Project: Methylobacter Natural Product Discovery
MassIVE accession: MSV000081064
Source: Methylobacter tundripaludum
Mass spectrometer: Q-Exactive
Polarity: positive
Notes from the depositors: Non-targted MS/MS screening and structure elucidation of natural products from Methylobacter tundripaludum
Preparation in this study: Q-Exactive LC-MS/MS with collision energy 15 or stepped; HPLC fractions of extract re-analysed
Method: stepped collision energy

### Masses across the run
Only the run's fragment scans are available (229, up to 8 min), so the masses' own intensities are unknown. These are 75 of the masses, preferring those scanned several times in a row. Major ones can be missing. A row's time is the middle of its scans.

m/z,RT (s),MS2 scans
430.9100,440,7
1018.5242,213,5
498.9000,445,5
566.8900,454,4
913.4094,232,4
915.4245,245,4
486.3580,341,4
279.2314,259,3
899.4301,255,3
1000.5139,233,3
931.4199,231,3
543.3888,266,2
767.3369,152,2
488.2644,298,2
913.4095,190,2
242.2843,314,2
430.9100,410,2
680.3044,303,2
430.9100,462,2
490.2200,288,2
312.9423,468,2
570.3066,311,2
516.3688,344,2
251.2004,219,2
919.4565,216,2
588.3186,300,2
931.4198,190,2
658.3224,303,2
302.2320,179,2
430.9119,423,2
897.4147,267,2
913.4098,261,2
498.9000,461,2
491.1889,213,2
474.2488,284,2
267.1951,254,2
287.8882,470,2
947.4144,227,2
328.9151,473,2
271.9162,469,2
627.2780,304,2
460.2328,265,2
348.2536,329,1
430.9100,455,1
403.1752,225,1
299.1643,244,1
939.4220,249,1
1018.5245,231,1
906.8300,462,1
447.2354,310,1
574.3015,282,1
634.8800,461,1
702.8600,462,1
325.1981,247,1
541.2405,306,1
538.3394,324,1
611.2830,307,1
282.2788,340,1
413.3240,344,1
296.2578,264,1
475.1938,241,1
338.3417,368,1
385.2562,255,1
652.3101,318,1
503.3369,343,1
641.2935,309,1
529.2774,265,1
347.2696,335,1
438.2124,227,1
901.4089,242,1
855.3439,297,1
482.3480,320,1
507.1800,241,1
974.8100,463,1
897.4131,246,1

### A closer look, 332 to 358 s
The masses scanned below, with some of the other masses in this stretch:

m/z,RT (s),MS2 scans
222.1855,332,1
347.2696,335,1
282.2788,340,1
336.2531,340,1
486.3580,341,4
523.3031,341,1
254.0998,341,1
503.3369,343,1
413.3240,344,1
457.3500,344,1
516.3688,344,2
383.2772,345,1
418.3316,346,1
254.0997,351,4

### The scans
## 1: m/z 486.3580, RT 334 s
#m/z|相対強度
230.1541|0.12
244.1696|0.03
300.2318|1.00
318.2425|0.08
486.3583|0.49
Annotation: The ion is C30H48NO4+. A better scan would help confirm this.
Peak formulas, by exact mass: 486.3583 precursor; 318.2425 C20H32NO2+; 300.2318 C20H30NO+; 230.1541 C15H20NO+

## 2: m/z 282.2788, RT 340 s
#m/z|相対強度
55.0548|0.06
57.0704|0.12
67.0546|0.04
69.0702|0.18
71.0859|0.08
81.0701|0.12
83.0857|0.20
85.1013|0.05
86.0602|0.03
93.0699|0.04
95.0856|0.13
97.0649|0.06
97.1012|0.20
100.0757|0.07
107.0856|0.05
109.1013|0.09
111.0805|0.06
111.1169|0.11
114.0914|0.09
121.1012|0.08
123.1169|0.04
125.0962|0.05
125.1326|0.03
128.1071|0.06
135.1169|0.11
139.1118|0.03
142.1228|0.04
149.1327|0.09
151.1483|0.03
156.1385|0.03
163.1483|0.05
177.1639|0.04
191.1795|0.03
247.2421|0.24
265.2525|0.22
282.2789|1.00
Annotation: Tentatively the lipid FA 18:1 amide (C18H35NO, [M+H]+).
Peak formulas, by exact mass: 282.2789 precursor; 265.2525 C18H33O+ (loss of NH3); 247.2421 C18H31+ (loss of H2O + NH3); 156.1385 C9H18NO+; 151.1483 C11H19+; 149.1327 C11H17+; 142.1228 C8H16NO+; 139.1118 C9H15O+; 135.1169 C10H15+; 128.1071 C7H14NO+; 125.1326 C9H17+; 125.0962 C8H13O+; 123.1169 C9H15+; 121.1012 C9H13+; 114.0914 C6H12NO+; 111.1169 C8H15+; 111.0805 C7H11O+; 109.1013 C8H13+; 107.0856 C8H11+; 100.0757 C5H10NO+; 97.1012 C7H13+; 97.0649 C6H9O+; 95.0856 C7H11+; 93.0699 C7H9+; 86.0602 C4H8NO+; 85.1013 C6H13+; 83.0857 C6H11+; 81.0701 C6H9+; 71.0859 C5H11+; 69.0702 C5H9+; 67.0546 C5H7+; 57.0704 C4H9+; 55.0548 C4H7+

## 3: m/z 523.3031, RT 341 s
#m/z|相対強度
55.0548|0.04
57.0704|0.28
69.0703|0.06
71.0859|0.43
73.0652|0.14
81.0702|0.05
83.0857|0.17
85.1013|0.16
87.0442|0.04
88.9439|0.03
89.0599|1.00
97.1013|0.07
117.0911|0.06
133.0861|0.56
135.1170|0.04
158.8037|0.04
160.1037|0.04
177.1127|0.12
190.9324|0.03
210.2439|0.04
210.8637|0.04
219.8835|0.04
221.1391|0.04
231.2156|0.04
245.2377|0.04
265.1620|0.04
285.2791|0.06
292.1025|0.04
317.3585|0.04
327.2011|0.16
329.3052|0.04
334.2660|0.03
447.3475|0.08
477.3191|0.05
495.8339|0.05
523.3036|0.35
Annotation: Tentative composition C30H44NaO6+.
Peak formulas, by exact mass: 523.3036 precursor; 285.2791 C18H37O2+; 117.0911 C6H13O2+; 97.1013 C7H13+; 87.0442 C4H7O2+; 85.1013 C6H13+; 83.0857 C6H11+; 81.0702 C6H9+; 73.0652 C4H9O+; 71.0859 C5H11+; 69.0703 C5H9+; 57.0704 C4H9+

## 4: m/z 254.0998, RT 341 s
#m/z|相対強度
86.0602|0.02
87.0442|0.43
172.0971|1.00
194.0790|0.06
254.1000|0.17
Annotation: Tentatively 2-[acetyl(2-acetyloxyethyl)amino]ethyl acetate, CC(=O)OCCN(CCOC(C)=O)C(C)=O (C10H17NO5, [M+Na]+). Class: Carboxylic acids and derivatives.
Peak formulas, by exact mass: 254.1000 precursor; 194.0790 C8H13NNaO3+ (loss of C2H4O2); 172.0971 C8H14NO3+ (loss of C2H3NaO2); 87.0442 C4H7O2+
Possible structures for C10H17NO5 [M+Na]+ (probability): 2-[acetyl(2-acetyloxyethyl)amino]ethyl acetate, CC(=O)OCCN(CCOC(C)=O)C(C)=O (0.65); other (0.35)

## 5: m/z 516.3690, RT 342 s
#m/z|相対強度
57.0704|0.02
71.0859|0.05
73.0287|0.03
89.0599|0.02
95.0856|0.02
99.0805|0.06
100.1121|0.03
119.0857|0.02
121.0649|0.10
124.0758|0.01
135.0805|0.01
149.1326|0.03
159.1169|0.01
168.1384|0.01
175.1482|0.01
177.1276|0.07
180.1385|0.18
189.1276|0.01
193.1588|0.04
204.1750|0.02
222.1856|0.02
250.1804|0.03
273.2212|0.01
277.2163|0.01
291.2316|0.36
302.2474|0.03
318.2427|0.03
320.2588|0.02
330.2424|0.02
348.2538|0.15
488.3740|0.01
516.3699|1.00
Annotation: Tentative composition C31H50NO5+. A better scan would help confirm this.
Peak formulas, by exact mass: 516.3699 precursor; 348.2538 C21H34NO3+; 330.2424 C21H32NO2+; 320.2588 C20H34NO2+; 318.2427 C20H32NO2+; 302.2474 C20H32NO+; 291.2316 C19H31O2+; 250.1804 C15H24NO2+; 222.1856 C14H24NO+; 204.1750 C14H22N+; 193.1588 C13H21O+; 180.1385 C11H18NO+; 177.1276 C12H17O+; 149.1326 C11H17+; 121.0649 C8H9O+; 119.0857 C9H11+; 100.1121 C6H14N+; 99.0805 C6H11O+; 95.0856 C7H11+; 73.0287 C3H5O2+; 71.0859 C5H11+; 57.0704 C4H9+

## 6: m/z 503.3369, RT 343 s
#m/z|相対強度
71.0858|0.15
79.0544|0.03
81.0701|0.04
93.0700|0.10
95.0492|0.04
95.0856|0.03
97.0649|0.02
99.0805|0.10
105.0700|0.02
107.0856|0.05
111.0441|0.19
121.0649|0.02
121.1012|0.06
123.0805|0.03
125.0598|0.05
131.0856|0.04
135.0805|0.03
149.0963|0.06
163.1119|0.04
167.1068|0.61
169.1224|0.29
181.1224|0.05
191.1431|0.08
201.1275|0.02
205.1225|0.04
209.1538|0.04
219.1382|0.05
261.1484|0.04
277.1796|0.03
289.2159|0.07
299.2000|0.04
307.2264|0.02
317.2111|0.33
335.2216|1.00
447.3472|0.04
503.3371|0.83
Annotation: Ion C30H47O6+, likely [M+H]+ of C30H46O6; structure open.
Peak formulas, by exact mass: 503.3371 precursor; 335.2216 C20H31O4+; 317.2111 C20H29O3+; 289.2159 C19H29O2+; 261.1484 C16H21O3+; 219.1382 C14H19O2+; 209.1538 C13H21O2+; 205.1225 C13H17O2+; 191.1431 C13H19O+; 181.1224 C11H17O2+; 169.1224 C10H17O2+; 167.1068 C10H15O2+; 163.1119 C11H15O+; 149.0963 C10H13O+; 131.0856 C10H11+; 125.0598 C7H9O2+; 121.1012 C9H13+; 111.0441 C6H7O2+; 107.0856 C8H11+; 99.0805 C6H11O+; 93.0700 C7H9+; 71.0858 C5H11+

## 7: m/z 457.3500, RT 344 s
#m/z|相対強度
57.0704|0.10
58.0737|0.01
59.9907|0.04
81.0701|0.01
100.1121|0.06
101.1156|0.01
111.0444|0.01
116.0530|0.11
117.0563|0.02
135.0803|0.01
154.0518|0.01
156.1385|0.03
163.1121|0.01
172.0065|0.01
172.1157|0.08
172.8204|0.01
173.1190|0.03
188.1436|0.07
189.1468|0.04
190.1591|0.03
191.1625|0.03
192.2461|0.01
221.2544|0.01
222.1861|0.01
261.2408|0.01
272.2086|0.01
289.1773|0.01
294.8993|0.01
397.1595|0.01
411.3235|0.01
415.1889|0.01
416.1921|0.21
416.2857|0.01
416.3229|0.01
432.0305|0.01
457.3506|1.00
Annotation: Low-mass fragments fit 156.1385 C9H18NO+, 100.1121 C6H14N+, 81.0701 C6H9+, 57.0704 C4H9+. Formula: undetermined. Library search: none.

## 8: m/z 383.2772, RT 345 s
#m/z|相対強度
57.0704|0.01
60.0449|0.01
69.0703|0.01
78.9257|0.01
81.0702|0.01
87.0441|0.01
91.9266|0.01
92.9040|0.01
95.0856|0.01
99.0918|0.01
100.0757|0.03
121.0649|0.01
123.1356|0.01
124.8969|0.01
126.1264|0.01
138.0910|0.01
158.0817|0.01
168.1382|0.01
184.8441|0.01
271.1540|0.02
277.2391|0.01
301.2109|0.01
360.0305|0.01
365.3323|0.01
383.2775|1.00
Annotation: Low-mass fragments fit 158.0817 C7H12NO3+, 121.0649 C8H9O+, 99.0918 C5H11N2+, 95.0856 C7H11+, 87.0441 C4H7O2+, 81.0702 C6H9+, 69.0703 C5H9+, 60.0449 C2H6NO+, 57.0704 C4H9+. Formula: undetermined. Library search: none.

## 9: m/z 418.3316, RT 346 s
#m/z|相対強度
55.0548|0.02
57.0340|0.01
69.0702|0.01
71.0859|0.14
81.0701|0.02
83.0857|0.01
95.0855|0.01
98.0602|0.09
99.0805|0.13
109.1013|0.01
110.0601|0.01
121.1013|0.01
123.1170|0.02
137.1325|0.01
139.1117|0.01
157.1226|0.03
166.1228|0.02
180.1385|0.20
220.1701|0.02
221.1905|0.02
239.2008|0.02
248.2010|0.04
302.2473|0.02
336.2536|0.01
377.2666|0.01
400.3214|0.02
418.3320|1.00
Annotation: The ion is C26H44NO3+.
Peak formulas, by exact mass: 418.3320 precursor; 400.3214 C26H42NO2+ (loss of H2O); 336.2536 C20H34NO3+ (loss of C6H10); 302.2473 C20H32NO+; 248.2010 C16H26NO+; 239.2008 C15H27O2+; 221.1905 C15H25O+; 220.1701 C14H22NO+; 180.1385 C11H18NO+; 166.1228 C10H16NO+; 157.1226 C9H17O2+; 123.1170 C9H15+; 109.1013 C8H13+; 99.0805 C6H11O+; 98.0602 C5H8NO+; 95.0855 C7H11+; 83.0857 C6H11+; 81.0701 C6H9+; 71.0859 C5H11+; 57.0340 C3H5O+; 55.0548 C4H7+

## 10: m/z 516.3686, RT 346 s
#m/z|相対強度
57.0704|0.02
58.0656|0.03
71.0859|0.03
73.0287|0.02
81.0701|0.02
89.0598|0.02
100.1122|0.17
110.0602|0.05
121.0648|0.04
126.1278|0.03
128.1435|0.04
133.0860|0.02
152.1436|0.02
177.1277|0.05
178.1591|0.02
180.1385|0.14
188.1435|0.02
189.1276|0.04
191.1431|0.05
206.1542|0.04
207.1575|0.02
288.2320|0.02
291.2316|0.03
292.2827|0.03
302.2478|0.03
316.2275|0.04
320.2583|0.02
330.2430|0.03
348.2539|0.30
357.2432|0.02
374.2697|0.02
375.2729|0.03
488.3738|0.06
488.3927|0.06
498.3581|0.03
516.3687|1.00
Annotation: Tentative composition C31H50NO5+. A better scan would help confirm this.
Peak formulas, by exact mass: 516.3687 precursor; 498.3581 C31H48NO4+ (loss of H2O); 488.3738 C30H50NO4+ (loss of CO); 374.2697 C23H36NO3+; 357.2432 C23H33O3+; 348.2539 C21H34NO3+; 330.2430 C21H32NO2+; 320.2583 C20H34NO2+; 316.2275 C20H30NO2+; 302.2478 C20H32NO+; 291.2316 C19H31O2+; 288.2320 C19H30NO+; 206.1542 C13H20NO+; 191.1431 C13H19O+; 189.1276 C13H17O+; 188.1435 C13H18N+; 180.1385 C11H18NO+; 178.1591 C12H20N+; 177.1277 C12H17O+; 152.1436 C10H18N+; 128.1435 C8H18N+; 126.1278 C8H16N+; 121.0648 C8H9O+; 110.0602 C6H8NO+; 100.1122 C6H14N+; 81.0701 C6H9+; 73.0287 C3H5O2+; 71.0859 C5H11+; 58.0656 C3H8N+; 57.0704 C4H9+

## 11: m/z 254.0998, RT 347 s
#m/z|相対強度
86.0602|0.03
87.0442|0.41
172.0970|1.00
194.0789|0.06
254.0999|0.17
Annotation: Tentatively 2-[acetyl(2-acetyloxyethyl)amino]ethyl acetate, CC(=O)OCCN(CCOC(C)=O)C(C)=O (C10H17NO5, [M+Na]+).
Peak formulas, by exact mass: 254.0999 precursor; 194.0789 C8H13NNaO3+ (loss of C2H4O2); 172.0970 C8H14NO3+ (loss of C2H3NaO2); 87.0442 C4H7O2+
Possible structures for C10H17NO5 [M+Na]+ (probability): 2-[acetyl(2-acetyloxyethyl)amino]ethyl acetate, CC(=O)OCCN(CCOC(C)=O)C(C)=O (0.65); other (0.35)

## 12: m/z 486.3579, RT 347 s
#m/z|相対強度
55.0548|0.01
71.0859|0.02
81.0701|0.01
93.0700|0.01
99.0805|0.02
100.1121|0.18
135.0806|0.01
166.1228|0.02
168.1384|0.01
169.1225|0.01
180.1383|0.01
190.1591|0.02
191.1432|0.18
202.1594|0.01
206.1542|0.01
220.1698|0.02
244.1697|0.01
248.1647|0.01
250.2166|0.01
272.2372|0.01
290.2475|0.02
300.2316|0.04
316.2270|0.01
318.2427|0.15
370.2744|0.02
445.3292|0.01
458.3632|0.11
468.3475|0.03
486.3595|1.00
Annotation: The ion is C30H48NO4+.
Peak formulas, by exact mass: 486.3595 precursor; 468.3475 C30H46NO3+ (loss of H2O); 458.3632 C29H48NO3+ (loss of CO); 445.3292 C28H45O4+ (loss of C2H3N); 370.2744 C24H36NO2+; 318.2427 C20H32NO2+; 316.2270 C20H30NO2+; 300.2316 C20H30NO+; 290.2475 C19H32NO+; 272.2372 C19H30N+; 250.2166 C16H28NO+; 248.1647 C15H22NO2+; 244.1697 C16H22NO+; 220.1698 C14H22NO+; 206.1542 C13H20NO+; 202.1594 C14H20N+; 191.1432 C13H19O+; 190.1591 C13H20N+; 180.1383 C11H18NO+; 169.1225 C10H17O2+; 168.1384 C10H18NO+; 166.1228 C10H16NO+; 135.0806 C9H11O+; 100.1121 C6H14N+; 99.0805 C6H11O+; 93.0700 C7H9+; 81.0701 C6H9+; 71.0859 C5H11+; 55.0548 C4H7+

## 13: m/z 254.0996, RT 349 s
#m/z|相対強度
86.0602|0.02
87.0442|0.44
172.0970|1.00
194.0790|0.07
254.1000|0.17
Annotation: Tentatively 2-[acetyl(2-acetyloxyethyl)amino]ethyl acetate, CC(=O)OCCN(CCOC(C)=O)C(C)=O (C10H17NO5, [M+Na]+).
Peak formulas, by exact mass: 254.1000 precursor; 194.0790 C8H13NNaO3+ (loss of C2H4O2); 172.0970 C8H14NO3+ (loss of C2H3NaO2); 87.0442 C4H7O2+
Possible structures for C10H17NO5 [M+Na]+ (probability): 2-[acetyl(2-acetyloxyethyl)amino]ethyl acetate, CC(=O)OCCN(CCOC(C)=O)C(C)=O (0.65); other (0.35)

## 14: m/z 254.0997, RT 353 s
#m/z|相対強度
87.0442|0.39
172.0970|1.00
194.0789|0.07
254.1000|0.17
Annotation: Tentatively 2-[acetyl(2-acetyloxyethyl)amino]ethyl acetate, CC(=O)OCCN(CCOC(C)=O)C(C)=O (C10H17NO5, [M+Na]+).
Peak formulas, by exact mass: 254.1000 precursor; 194.0789 C8H13NNaO3+ (loss of C2H4O2); 172.0970 C8H14NO3+ (loss of C2H3NaO2); 87.0442 C4H7O2+
Possible structures for C10H17NO5 [M+Na]+ (probability): 2-[acetyl(2-acetyloxyethyl)amino]ethyl acetate, CC(=O)OCCN(CCOC(C)=O)C(C)=O (0.65); other (0.35)

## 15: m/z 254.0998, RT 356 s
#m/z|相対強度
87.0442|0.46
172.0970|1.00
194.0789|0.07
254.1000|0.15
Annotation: Tentatively 2-[acetyl(2-acetyloxyethyl)amino]ethyl acetate, CC(=O)OCCN(CCOC(C)=O)C(C)=O (C10H17NO5, [M+Na]+).
Peak formulas, by exact mass: 254.1000 precursor; 194.0789 C8H13NNaO3+ (loss of C2H4O2); 172.0970 C8H14NO3+ (loss of C2H3NaO2); 87.0442 C4H7O2+
Possible structures for C10H17NO5 [M+Na]+ (probability): 2-[acetyl(2-acetyloxyethyl)amino]ethyl acetate, CC(=O)OCCN(CCOC(C)=O)C(C)=O (0.65); other (0.35)

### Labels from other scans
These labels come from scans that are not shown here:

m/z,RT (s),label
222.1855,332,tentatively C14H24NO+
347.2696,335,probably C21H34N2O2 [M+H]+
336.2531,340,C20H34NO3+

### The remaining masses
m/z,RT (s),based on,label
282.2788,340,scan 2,"tentatively FA 18:1 amide, C18H35NO [M+H]+, usually a lab contaminant"
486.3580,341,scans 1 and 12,probably C30H48NO4+
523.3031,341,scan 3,tentatively C30H44NaO6+
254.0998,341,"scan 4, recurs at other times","tentatively 2-[acetyl(2-acetyloxyethyl)amino]ethyl acetate, C10H17NO5 [M+Na]+, usually a lab contaminant (perhaps background, or a peak's tail)"
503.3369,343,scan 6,probably C30H46O6 [M+H]+
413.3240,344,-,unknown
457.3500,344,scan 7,unknown
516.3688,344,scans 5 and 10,tentatively C31H50NO5+
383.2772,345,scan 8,unknown
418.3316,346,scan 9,C26H44NO3+
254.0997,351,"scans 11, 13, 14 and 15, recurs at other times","tentatively 2-[acetyl(2-acetyloxyethyl)amino]ethyl acetate, C10H17NO5 [M+Na]+, usually a lab contaminant (perhaps background, or a peak's tail)"